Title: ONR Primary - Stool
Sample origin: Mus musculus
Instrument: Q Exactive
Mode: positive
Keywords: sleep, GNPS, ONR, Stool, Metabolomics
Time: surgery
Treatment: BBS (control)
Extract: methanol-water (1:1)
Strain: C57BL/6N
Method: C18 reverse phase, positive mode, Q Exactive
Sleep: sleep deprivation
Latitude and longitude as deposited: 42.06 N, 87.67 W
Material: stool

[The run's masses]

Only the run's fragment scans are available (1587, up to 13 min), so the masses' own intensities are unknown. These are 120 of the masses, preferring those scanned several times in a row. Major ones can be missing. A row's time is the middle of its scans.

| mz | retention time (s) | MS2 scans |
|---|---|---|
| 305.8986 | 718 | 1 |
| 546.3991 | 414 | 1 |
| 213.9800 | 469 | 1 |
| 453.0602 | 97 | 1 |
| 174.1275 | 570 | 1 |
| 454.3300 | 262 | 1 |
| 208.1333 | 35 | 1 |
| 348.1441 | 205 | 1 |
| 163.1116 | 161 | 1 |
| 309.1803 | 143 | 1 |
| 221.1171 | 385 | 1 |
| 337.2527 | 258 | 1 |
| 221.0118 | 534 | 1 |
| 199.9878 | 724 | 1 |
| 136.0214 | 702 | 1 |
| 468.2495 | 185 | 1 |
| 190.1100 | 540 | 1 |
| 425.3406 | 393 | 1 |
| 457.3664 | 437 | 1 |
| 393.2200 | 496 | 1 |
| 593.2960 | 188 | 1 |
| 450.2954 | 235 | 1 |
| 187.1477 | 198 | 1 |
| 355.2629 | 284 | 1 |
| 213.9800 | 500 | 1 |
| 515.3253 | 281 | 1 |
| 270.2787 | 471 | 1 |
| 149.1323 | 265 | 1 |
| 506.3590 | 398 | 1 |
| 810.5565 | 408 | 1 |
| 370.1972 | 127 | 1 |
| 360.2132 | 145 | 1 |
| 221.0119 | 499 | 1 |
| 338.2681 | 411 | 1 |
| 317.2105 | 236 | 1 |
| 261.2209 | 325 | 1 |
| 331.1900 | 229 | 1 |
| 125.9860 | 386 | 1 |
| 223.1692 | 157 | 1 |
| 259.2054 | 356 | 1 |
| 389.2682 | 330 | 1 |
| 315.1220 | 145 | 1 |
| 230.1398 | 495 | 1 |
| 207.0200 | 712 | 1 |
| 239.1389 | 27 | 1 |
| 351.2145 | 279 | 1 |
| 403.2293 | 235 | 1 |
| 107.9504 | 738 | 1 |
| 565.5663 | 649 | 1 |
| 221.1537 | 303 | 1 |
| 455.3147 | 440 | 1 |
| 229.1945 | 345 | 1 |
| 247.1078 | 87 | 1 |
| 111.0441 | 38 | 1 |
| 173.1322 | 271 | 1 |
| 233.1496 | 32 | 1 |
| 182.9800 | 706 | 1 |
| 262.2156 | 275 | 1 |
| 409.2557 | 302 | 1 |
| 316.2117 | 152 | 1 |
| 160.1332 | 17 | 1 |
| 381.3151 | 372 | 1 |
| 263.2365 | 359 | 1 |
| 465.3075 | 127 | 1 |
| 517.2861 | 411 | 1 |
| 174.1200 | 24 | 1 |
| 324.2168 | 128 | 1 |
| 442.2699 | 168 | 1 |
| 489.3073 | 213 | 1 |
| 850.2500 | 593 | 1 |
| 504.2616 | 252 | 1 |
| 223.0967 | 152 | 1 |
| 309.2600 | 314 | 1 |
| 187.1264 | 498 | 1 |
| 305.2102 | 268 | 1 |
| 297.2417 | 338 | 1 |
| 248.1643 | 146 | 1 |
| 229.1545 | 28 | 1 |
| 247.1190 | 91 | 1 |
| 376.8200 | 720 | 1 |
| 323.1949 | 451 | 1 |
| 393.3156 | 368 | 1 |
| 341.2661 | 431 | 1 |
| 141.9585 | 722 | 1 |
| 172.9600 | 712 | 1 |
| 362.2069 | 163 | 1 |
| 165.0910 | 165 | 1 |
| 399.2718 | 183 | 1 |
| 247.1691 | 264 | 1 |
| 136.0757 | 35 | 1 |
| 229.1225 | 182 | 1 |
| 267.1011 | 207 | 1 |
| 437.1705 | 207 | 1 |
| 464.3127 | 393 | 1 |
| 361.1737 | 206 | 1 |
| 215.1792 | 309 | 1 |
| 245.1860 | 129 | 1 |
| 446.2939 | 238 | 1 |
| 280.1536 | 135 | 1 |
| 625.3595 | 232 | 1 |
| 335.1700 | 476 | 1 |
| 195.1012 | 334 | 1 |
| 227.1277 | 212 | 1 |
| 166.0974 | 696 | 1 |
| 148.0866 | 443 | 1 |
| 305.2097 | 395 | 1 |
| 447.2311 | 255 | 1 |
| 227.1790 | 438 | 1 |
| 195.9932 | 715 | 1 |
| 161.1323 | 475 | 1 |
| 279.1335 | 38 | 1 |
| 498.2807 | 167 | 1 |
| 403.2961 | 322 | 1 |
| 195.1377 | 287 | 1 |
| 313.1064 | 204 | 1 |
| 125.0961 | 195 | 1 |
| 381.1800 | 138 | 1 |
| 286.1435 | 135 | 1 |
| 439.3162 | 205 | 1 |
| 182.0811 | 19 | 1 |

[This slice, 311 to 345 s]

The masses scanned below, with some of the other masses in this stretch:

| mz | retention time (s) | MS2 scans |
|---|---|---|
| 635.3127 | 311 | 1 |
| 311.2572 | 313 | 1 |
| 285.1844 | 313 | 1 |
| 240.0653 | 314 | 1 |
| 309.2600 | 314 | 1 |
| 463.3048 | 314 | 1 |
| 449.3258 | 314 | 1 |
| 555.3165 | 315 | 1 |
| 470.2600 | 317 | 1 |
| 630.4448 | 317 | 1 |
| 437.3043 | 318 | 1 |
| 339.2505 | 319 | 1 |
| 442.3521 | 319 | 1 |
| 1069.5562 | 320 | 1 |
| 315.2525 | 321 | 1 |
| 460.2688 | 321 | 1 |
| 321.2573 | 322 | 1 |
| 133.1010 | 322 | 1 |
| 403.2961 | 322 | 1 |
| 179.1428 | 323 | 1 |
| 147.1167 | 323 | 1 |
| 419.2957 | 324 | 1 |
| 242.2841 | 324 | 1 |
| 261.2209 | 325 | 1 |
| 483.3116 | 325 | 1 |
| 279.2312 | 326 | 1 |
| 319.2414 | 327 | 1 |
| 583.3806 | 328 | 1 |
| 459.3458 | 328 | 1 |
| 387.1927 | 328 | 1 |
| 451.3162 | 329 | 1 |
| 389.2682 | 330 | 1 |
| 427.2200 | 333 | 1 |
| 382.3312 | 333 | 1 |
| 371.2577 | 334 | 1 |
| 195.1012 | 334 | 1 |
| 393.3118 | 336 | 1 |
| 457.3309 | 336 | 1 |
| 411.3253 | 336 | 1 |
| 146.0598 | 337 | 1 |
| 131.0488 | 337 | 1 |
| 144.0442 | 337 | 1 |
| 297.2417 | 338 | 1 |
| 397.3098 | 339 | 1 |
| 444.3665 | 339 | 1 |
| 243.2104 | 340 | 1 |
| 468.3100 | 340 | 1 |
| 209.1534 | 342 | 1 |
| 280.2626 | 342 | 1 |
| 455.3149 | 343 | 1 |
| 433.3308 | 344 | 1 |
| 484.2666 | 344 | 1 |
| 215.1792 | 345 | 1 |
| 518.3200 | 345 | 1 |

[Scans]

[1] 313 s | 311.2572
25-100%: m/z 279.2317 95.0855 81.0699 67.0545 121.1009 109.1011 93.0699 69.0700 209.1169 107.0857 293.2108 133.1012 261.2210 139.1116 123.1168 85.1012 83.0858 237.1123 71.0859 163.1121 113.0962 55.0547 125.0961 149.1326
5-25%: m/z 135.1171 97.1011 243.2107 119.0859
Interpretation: The ion is C19H35O3+.
Annotated peaks:
- m/z 279.2317 C18H31O2+
- m/z 261.2210 C18H29O+
- m/z 243.2107 C18H27+
- m/z 163.1121 C11H15O+
- m/z 149.1326 C11H17+
- m/z 139.1116 C9H15O+
- m/z 135.1171 C10H15+
- m/z 133.1012 C10H13+
- m/z 125.0961 C8H13O+
- m/z 123.1168 C9H15+
- m/z 121.1009 C9H13+
- m/z 119.0859 C9H11+
- m/z 113.0962 C7H13O+
- m/z 109.1011 C8H13+
- m/z 107.0857 C8H11+
- m/z 97.1011 C7H13+
- m/z 95.0855 C7H11+
- m/z 93.0699 C7H9+
- m/z 85.1012 C6H13+
- m/z 83.0858 C6H11+
- m/z 81.0699 C6H9+
- m/z 71.0859 C5H11+
- m/z 69.0700 C5H9+
- m/z 67.0545 C5H7+
- m/z 55.0547 C4H7+

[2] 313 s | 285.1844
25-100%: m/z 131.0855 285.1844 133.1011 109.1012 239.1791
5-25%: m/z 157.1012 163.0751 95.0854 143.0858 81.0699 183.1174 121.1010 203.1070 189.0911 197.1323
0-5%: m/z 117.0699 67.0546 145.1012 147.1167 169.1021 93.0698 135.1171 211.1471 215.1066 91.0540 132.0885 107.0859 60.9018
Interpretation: The ion is C19H25O2+.
Annotated peaks:
- m/z 285.1844 C19H25O2+ (precursor)
- m/z 239.1791 C18H23+
- m/z 203.1070 C13H15O2+
- m/z 197.1323 C15H17+
- m/z 189.0911 C12H13O2+
- m/z 183.1174 C14H15+
- m/z 163.0751 C10H11O2+
- m/z 157.1012 C12H13+
- m/z 147.1167 C11H15+
- m/z 145.1012 C11H13+
- m/z 143.0858 C11H11+
- m/z 133.1011 C10H13+
- m/z 131.0855 C10H11+
- m/z 121.1010 C9H13+
- m/z 117.0699 C9H9+
- m/z 109.1012 C8H13+
- m/z 95.0854 C7H11+
- m/z 81.0699 C6H9+
- m/z 67.0546 C5H7+

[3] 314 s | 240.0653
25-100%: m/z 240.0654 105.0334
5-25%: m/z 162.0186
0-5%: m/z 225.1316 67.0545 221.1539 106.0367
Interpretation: The ion is C14H10NO3+.
Annotated peaks:
- m/z 240.0654 C14H10NO3+ (precursor)
- m/z 105.0334 C7H5O+

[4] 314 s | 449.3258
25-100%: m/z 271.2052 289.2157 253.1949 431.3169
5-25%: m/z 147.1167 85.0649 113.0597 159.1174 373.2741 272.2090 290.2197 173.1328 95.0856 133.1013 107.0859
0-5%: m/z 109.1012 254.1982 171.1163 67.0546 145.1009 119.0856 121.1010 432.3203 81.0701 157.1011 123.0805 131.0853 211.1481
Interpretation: The ion is C27H45O5+.
Annotated peaks:
- m/z 431.3169 C27H43O4+
- m/z 373.2741 C24H37O3+
- m/z 289.2157 C19H29O2+
- m/z 271.2052 C19H27O+
- m/z 173.1328 C13H17+
- m/z 159.1174 C12H15+
- m/z 147.1167 C11H15+
- m/z 133.1013 C10H13+
- m/z 113.0597 C6H9O2+
- m/z 107.0859 C8H11+
- m/z 95.0856 C7H11+
- m/z 85.0649 C5H9O+

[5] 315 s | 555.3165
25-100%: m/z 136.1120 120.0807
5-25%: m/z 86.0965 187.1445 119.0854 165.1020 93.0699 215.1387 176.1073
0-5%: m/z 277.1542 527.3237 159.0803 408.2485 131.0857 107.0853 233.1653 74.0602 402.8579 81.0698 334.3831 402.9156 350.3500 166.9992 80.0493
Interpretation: Best ion formula, uncertain: C30H43N4O6+.
Annotated peaks:
- m/z 527.3237 C29H43N4O5+
- m/z 408.2485 C21H34N3O5+
- m/z 277.1542 C15H21N2O3+
- m/z 233.1653 C14H21N2O+
- m/z 215.1387 C10H19N2O3+
- m/z 187.1445 C9H19N2O2+
- m/z 176.1073 C11H14NO+
- m/z 165.1020 C9H13N2O+
- m/z 159.0803 C11H11O+
- m/z 136.1120 C9H14N+
- m/z 131.0857 C10H11+
- m/z 120.0807 C8H10N+
- m/z 119.0854 C9H11+
- m/z 107.0853 C8H11+
- m/z 93.0699 C7H9+
- m/z 86.0965 C5H12N+

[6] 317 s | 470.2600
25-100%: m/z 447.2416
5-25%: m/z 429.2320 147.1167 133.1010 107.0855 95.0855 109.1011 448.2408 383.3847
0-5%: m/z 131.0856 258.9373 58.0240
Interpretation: By mass alone: 147.1167 C11H15+, 133.1010 C10H13+, 109.1011 C8H13+, 107.0855 C8H11+, 95.0855 C7H11+. No formula scored well. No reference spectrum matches.

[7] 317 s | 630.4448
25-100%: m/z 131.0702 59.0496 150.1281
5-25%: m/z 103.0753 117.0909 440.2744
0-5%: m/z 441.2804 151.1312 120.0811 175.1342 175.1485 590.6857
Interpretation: The ion is C30H64NO12+.
Annotated peaks:
- m/z 150.1281 C10H16N+
- m/z 131.0702 C6H11O3+
- m/z 117.0909 C6H13O2+
- m/z 103.0753 C5H11O2+
- m/z 59.0496 C3H7O+

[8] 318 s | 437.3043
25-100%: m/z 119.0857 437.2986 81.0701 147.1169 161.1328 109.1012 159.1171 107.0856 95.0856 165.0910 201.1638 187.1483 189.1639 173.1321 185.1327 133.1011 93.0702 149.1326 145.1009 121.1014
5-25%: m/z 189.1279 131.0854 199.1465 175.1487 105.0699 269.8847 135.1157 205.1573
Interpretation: The ion is C29H41O3+.
Annotated peaks:
- m/z 201.1638 C15H21+
- m/z 189.1639 C14H21+
- m/z 189.1279 C13H17O+
- m/z 187.1483 C14H19+
- m/z 185.1327 C14H17+
- m/z 175.1487 C13H19+
- m/z 173.1321 C13H17+
- m/z 165.0910 C10H13O2+
- m/z 161.1328 C12H17+
- m/z 159.1171 C12H15+
- m/z 149.1326 C11H17+
- m/z 147.1169 C11H15+
- m/z 145.1009 C11H13+
- m/z 133.1011 C10H13+
- m/z 131.0854 C10H11+
- m/z 121.1014 C9H13+
- m/z 119.0857 C9H11+
- m/z 109.1012 C8H13+
- m/z 107.0856 C8H11+
- m/z 105.0699 C8H9+
- m/z 95.0856 C7H11+
- m/z 93.0702 C7H9+
- m/z 81.0701 C6H9+

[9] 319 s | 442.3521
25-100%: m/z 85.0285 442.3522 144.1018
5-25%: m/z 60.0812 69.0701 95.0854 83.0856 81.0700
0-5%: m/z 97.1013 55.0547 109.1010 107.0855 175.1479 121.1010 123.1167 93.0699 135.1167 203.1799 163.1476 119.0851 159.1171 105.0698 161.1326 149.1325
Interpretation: [M+H]+ of CAR 18:1;O, C25H47NO5 (rule-based lipid annotation). Only the carbons, unsaturation and extra oxygens of the chain are known.
Annotated peaks:
- m/z 442.3522 C25H48NO5+ (precursor)
- m/z 144.1018 C7H14NO2+
- m/z 97.1013 C7H13+
- m/z 95.0854 C7H11+
- m/z 85.0285 C4H5O2+
- m/z 83.0856 C6H11+
- m/z 81.0700 C6H9+
- m/z 69.0701 C5H9+
- m/z 60.0812 C3H10N+

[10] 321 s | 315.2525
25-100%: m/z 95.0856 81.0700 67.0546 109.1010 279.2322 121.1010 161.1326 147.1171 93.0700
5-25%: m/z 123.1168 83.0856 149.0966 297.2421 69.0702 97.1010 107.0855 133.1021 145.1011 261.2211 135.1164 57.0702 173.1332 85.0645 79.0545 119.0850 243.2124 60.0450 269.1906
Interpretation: Ion C18H35O4+, likely [M+H]+ of C18H34O4; structure open.
Annotated peaks:
- m/z 297.2421 C18H33O3+
- m/z 279.2322 C18H31O2+
- m/z 261.2211 C18H29O+
- m/z 173.1332 C13H17+
- m/z 161.1326 C12H17+
- m/z 149.0966 C10H13O+
- m/z 147.1171 C11H15+
- m/z 145.1011 C11H13+
- m/z 135.1164 C10H15+
- m/z 133.1021 C10H13+
- m/z 123.1168 C9H15+
- m/z 121.1010 C9H13+
- m/z 119.0850 C9H11+
- m/z 109.1010 C8H13+
- m/z 107.0855 C8H11+
- m/z 97.1010 C7H13+
- m/z 95.0856 C7H11+
- m/z 93.0700 C7H9+
- m/z 85.0645 C5H9O+
- m/z 83.0856 C6H11+
- m/z 81.0700 C6H9+
- m/z 79.0545 C6H7+
- m/z 69.0702 C5H9+
- m/z 67.0546 C5H7+
- m/z 57.0702 C4H9+
Chance of each structure for C18H34O4 [M+H]+:
- 0.10 18-hydroxy-(9,10)-epoxy-octadecanoate, O=C(O)CCCCCCCC1OC1CCCCCCCCO
- 0.90 none of these

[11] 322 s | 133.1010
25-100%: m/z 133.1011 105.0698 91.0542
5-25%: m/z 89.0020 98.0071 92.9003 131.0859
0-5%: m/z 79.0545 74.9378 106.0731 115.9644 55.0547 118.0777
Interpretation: The ion is C10H13+.
Annotated peaks:
- m/z 133.1011 C10H13+ (precursor)
- m/z 105.0698 C8H9+
- m/z 91.0542 C7H7+

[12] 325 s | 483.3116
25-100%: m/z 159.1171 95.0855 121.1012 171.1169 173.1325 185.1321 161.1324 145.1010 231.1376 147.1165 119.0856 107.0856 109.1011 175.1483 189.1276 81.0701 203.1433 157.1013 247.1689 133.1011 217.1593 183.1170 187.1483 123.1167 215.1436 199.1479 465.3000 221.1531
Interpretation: The ion is C30H43O5+.
Annotated peaks:
- m/z 465.3000 C30H41O4+
- m/z 247.1689 C16H23O2+
- m/z 231.1376 C15H19O2+
- m/z 221.1531 C14H21O2+
- m/z 217.1593 C15H21O+
- m/z 215.1436 C15H19O+
- m/z 203.1433 C14H19O+
- m/z 199.1479 C15H19+
- m/z 189.1276 C13H17O+
- m/z 187.1483 C14H19+
- m/z 185.1321 C14H17+
- m/z 183.1170 C14H15+
- m/z 175.1483 C13H19+
- m/z 173.1325 C13H17+
- m/z 171.1169 C13H15+
- m/z 161.1324 C12H17+
- m/z 159.1171 C12H15+
- m/z 157.1013 C12H13+
- m/z 147.1165 C11H15+
- m/z 145.1010 C11H13+
- m/z 133.1011 C10H13+
- m/z 123.1167 C9H15+
- m/z 121.1012 C9H13+
- m/z 119.0856 C9H11+
- m/z 109.1011 C8H13+
- m/z 107.0856 C8H11+
- m/z 95.0855 C7H11+
- m/z 81.0701 C6H9+

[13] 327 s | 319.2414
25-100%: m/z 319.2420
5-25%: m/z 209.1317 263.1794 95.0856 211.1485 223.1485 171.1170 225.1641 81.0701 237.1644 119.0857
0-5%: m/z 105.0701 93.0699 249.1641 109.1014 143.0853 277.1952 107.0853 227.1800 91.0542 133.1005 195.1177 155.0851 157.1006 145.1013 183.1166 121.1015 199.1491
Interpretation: The ion is C24H31+.
Annotated peaks:
- m/z 319.2420 C24H31+ (precursor)
- m/z 277.1952 C21H25+
- m/z 263.1794 C20H23+
- m/z 249.1641 C19H21+
- m/z 237.1644 C18H21+
- m/z 227.1800 C17H23+
- m/z 225.1641 C17H21+
- m/z 223.1485 C17H19+
- m/z 211.1485 C16H19+
- m/z 209.1317 C16H17+
- m/z 183.1166 C14H15+
- m/z 171.1170 C13H15+
- m/z 157.1006 C12H13+
- m/z 155.0851 C12H11+
- m/z 145.1013 C11H13+
- m/z 143.0853 C11H11+
- m/z 133.1005 C10H13+
- m/z 121.1015 C9H13+
- m/z 119.0857 C9H11+
- m/z 109.1014 C8H13+
- m/z 107.0853 C8H11+
- m/z 105.0701 C8H9+
- m/z 95.0856 C7H11+
- m/z 93.0699 C7H9+
- m/z 91.0542 C7H7+
- m/z 81.0701 C6H9+

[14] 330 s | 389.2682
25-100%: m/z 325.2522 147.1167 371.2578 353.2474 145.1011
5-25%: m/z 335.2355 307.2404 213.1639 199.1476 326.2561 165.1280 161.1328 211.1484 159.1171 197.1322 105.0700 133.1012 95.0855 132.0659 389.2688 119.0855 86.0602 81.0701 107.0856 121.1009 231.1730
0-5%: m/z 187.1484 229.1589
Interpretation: The ion is C24H37O4+.
Annotated peaks:
- m/z 389.2688 C24H37O4+ (precursor)
- m/z 371.2578 C24H35O3+
- m/z 353.2474 C24H33O2+
- m/z 335.2355 C24H31O+
- m/z 325.2522 C23H33O+
- m/z 307.2404 C23H31+
- m/z 213.1639 C16H21+
- m/z 211.1484 C16H19+
- m/z 199.1476 C15H19+
- m/z 197.1322 C15H17+
- m/z 165.1280 C11H17O+
- m/z 161.1328 C12H17+
- m/z 159.1171 C12H15+
- m/z 147.1167 C11H15+
- m/z 145.1011 C11H13+
- m/z 133.1012 C10H13+
- m/z 121.1009 C9H13+
- m/z 119.0855 C9H11+
- m/z 107.0856 C8H11+
- m/z 105.0700 C8H9+
- m/z 95.0855 C7H11+
- m/z 81.0701 C6H9+

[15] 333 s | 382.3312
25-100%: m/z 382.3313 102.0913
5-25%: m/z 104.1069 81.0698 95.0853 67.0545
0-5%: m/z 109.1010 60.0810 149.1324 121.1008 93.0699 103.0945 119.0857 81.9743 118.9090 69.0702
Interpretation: The ion is C23H44NO3+. Likely class: Fatty Acyls.
Annotated peaks:
- m/z 382.3313 C23H44NO3+ (precursor)
- m/z 149.1324 C11H17+
- m/z 109.1010 C8H13+
- m/z 104.1069 C5H14NO+
- m/z 102.0913 C5H12NO+
- m/z 95.0853 C7H11+
- m/z 81.0698 C6H9+
- m/z 67.0545 C5H7+
- m/z 60.0810 C3H10N+

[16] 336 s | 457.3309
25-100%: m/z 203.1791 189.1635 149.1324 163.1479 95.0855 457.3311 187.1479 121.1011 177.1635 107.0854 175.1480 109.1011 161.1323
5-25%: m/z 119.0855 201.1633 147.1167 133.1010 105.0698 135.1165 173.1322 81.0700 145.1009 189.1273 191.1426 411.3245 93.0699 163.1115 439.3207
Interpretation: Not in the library, but it fragments like 3-Hydroxy-11-ursen-28,13-olide (CC1CCC23CCC4(C)C5(C)CCC6C(C)(C)C(O)CCC6(C)C5C=CC4(OC2=O)C3C1C) offset by +1.9793 = +O -CH2. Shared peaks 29, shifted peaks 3. Ion C29H45O4+, neutral C29H44O4. The formula is firmer than the structure.
Annotated peaks:
- m/z 457.3311 C29H45O4+ (precursor)
- m/z 439.3207 C29H43O3+
- m/z 411.3245 C28H43O2+
- m/z 203.1791 C15H23+
- m/z 201.1633 C15H21+
- m/z 191.1426 C13H19O+
- m/z 189.1635 C14H21+
- m/z 189.1273 C13H17O+
- m/z 187.1479 C14H19+
- m/z 177.1635 C13H21+
- m/z 175.1480 C13H19+
- m/z 173.1322 C13H17+
- m/z 163.1479 C12H19+
- m/z 163.1115 C11H15O+
- m/z 161.1323 C12H17+
- m/z 149.1324 C11H17+
- m/z 147.1167 C11H15+
- m/z 145.1009 C11H13+
- m/z 135.1165 C10H15+
- m/z 133.1010 C10H13+
- m/z 121.1011 C9H13+
- m/z 119.0855 C9H11+
- m/z 109.1011 C8H13+
- m/z 107.0854 C8H11+
- m/z 105.0698 C8H9+
- m/z 95.0855 C7H11+
- m/z 93.0699 C7H9+
- m/z 81.0700 C6H9+

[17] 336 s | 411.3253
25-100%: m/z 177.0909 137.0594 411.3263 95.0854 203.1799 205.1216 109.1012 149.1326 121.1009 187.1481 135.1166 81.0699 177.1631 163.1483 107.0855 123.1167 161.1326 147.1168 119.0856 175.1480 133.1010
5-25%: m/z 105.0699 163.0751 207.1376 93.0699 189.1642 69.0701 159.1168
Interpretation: The ion is C28H43O2+.
Annotated peaks:
- m/z 411.3263 C28H43O2+ (precursor)
- m/z 207.1376 C13H19O2+
- m/z 205.1216 C13H17O2+
- m/z 203.1799 C15H23+
- m/z 189.1642 C14H21+
- m/z 187.1481 C14H19+
- m/z 177.1631 C13H21+
- m/z 177.0909 C11H13O2+
- m/z 175.1480 C13H19+
- m/z 163.1483 C12H19+
- m/z 163.0751 C10H11O2+
- m/z 161.1326 C12H17+
- m/z 159.1168 C12H15+
- m/z 149.1326 C11H17+
- m/z 147.1168 C11H15+
- m/z 137.0594 C8H9O2+
- m/z 135.1166 C10H15+
- m/z 133.1010 C10H13+
- m/z 123.1167 C9H15+
- m/z 121.1009 C9H13+
- m/z 119.0856 C9H11+
- m/z 109.1012 C8H13+
- m/z 107.0855 C8H11+
- m/z 105.0699 C8H9+
- m/z 95.0854 C7H11+
- m/z 93.0699 C7H9+
- m/z 81.0699 C6H9+
- m/z 69.0701 C5H9+

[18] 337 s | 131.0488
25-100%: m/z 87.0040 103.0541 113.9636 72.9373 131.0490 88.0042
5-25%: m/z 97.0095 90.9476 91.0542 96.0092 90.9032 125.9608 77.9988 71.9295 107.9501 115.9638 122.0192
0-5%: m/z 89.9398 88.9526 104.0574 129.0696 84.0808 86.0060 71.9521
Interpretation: The ion is C9H7O+. Much of the strong signal is not assigned to this ion.

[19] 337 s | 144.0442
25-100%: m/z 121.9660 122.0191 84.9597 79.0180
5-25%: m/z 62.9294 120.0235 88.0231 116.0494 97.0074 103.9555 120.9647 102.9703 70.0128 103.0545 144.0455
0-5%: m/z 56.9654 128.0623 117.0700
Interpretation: Best ion formula, uncertain: C9H6NO+. May be an in-source fragment. Much of the strong signal is not assigned to this ion.

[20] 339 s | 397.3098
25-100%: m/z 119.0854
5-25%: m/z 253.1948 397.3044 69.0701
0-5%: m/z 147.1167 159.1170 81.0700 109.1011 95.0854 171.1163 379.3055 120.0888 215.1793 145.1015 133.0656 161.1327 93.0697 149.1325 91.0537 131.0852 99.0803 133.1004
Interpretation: The ion is C27H41O2+.
Annotated peaks:
- m/z 253.1948 C19H25+
- m/z 159.1170 C12H15+
- m/z 147.1167 C11H15+
- m/z 119.0854 C9H11+
- m/z 69.0701 C5H9+

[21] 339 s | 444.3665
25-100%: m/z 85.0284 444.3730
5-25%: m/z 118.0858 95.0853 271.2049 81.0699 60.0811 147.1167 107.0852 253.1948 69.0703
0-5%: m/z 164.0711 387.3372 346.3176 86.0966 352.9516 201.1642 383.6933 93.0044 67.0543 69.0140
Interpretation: Lipid: CAR 18:0;O (C25H49NO5, [M+H]+).
Annotated peaks:
- m/z 444.3730 C25H50NO5+ (precursor)
- m/z 201.1642 C15H21+
- m/z 164.0711 C9H10NO2+
- m/z 147.1167 C11H15+
- m/z 118.0858 C5H12NO2+
- m/z 107.0852 C8H11+
- m/z 95.0853 C7H11+
- m/z 86.0966 C5H12N+
- m/z 85.0284 C4H5O2+
- m/z 81.0699 C6H9+
- m/z 69.0703 C5H9+
- m/z 60.0811 C3H10N+

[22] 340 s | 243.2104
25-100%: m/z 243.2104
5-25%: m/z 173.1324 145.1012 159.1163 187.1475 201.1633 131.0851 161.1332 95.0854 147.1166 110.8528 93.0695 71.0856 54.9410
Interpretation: The ion is C18H27+.
Annotated peaks:
- m/z 243.2104 C18H27+ (precursor)
- m/z 201.1633 C15H21+
- m/z 187.1475 C14H19+
- m/z 173.1324 C13H17+
- m/z 161.1332 C12H17+
- m/z 159.1163 C12H15+
- m/z 147.1166 C11H15+
- m/z 145.1012 C11H13+
- m/z 131.0851 C10H11+
- m/z 95.0854 C7H11+
- m/z 93.0695 C7H9+
- m/z 71.0856 C5H11+

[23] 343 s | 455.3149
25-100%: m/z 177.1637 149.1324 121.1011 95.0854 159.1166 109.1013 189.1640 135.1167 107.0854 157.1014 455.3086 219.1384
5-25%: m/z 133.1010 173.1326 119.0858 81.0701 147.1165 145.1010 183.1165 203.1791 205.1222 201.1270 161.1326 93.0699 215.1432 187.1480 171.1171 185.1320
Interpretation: Level 3: related to the [M+H-H2O]+ ion of enoxolone, CC1(C(=O)O)CCC2(C)CCC3(C)C(=CC(=O)C4C5(C)CCC(O)C(C)(C)C5CCC43C)C2C1, with +O -CH2 (+1.9793 Da). 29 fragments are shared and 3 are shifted. That gives C29H43O4+. Treat the relationship as a lead only.
Annotated peaks:
- m/z 219.1384 C14H19O2+
- m/z 201.1270 C14H17O+
- m/z 189.1640 C14H21+
- m/z 187.1480 C14H19+
- m/z 185.1320 C14H17+
- m/z 183.1165 C14H15+
- m/z 173.1326 C13H17+
- m/z 171.1171 C13H15+
- m/z 161.1326 C12H17+
- m/z 159.1166 C12H15+
- m/z 157.1014 C12H13+
- m/z 149.1324 C11H17+
- m/z 147.1165 C11H15+
- m/z 145.1010 C11H13+
- m/z 135.1167 C10H15+
- m/z 133.1010 C10H13+
- m/z 121.1011 C9H13+
- m/z 119.0858 C9H11+
- m/z 109.1013 C8H13+
- m/z 107.0854 C8H11+
- m/z 95.0854 C7H11+
- m/z 93.0699 C7H9+
- m/z 81.0701 C6H9+

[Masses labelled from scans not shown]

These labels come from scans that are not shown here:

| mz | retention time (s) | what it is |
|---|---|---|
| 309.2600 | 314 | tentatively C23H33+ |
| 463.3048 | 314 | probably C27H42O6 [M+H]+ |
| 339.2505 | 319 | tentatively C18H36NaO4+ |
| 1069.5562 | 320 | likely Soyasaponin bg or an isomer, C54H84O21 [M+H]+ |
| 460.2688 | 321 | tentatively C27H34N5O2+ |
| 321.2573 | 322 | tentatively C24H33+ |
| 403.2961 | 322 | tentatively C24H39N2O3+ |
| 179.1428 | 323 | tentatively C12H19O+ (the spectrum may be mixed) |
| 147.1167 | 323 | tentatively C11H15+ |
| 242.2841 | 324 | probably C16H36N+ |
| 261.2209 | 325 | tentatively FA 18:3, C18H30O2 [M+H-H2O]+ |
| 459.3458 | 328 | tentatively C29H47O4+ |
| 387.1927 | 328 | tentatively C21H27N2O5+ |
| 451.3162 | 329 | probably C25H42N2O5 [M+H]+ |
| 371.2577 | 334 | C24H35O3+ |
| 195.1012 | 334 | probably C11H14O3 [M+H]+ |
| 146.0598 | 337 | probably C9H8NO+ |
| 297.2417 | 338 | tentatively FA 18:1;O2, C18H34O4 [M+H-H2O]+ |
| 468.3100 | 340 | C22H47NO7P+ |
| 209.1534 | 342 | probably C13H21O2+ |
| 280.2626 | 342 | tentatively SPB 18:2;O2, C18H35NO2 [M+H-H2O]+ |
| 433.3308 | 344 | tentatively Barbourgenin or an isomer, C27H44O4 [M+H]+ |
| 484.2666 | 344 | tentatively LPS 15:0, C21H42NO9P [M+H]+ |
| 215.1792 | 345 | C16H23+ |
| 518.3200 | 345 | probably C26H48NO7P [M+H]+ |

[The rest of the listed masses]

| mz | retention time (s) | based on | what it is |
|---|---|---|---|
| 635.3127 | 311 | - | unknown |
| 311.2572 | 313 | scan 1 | C19H35O3+ |
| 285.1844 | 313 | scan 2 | C19H25O2+ |
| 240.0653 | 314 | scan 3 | C14H10NO3+ |
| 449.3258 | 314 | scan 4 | C27H45O5+ |
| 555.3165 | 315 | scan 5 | tentatively C30H43N4O6+ |
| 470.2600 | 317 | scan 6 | unknown |
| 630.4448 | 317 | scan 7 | C30H64NO12+ |
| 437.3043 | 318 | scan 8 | C29H41O3+ |
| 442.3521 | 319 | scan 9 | CAR 18:1;O, C25H47NO5 [M+H]+ |
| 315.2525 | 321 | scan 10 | probably C18H34O4 [M+H]+ |
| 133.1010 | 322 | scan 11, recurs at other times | C10H13+ (perhaps background, or a peak's tail) |
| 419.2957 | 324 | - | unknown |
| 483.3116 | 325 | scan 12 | C30H43O5+ |
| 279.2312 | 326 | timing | probably [M+H]+ of the molecule that gives 261.2209 (tentatively FA 18:3) |
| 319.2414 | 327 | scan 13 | C24H31+ |
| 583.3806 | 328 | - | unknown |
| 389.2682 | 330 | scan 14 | C24H37O4+ |
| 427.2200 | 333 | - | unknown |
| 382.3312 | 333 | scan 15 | C23H44NO3+ |
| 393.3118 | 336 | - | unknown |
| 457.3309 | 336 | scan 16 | C29H45O4+ |
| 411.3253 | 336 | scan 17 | C28H43O2+ |
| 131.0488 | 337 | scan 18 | probably C9H7O+ (the spectrum may be mixed) |
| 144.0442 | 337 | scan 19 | tentatively C9H6NO+ (the spectrum may be mixed) |
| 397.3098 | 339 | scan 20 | C27H41O2+ |
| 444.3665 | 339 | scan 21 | CAR 18:0;O, C25H49NO5 [M+H]+ |
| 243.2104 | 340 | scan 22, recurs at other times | C18H27+ (perhaps background, or a peak's tail) |
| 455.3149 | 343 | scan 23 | C29H43O4+ |

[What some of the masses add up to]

- At 325 s, 2 masses probably come from one molecule, tentatively FA 18:3 (C18H30O2): 261.2209 [M+H-H2O]+ and 279.2312 [M+H]+.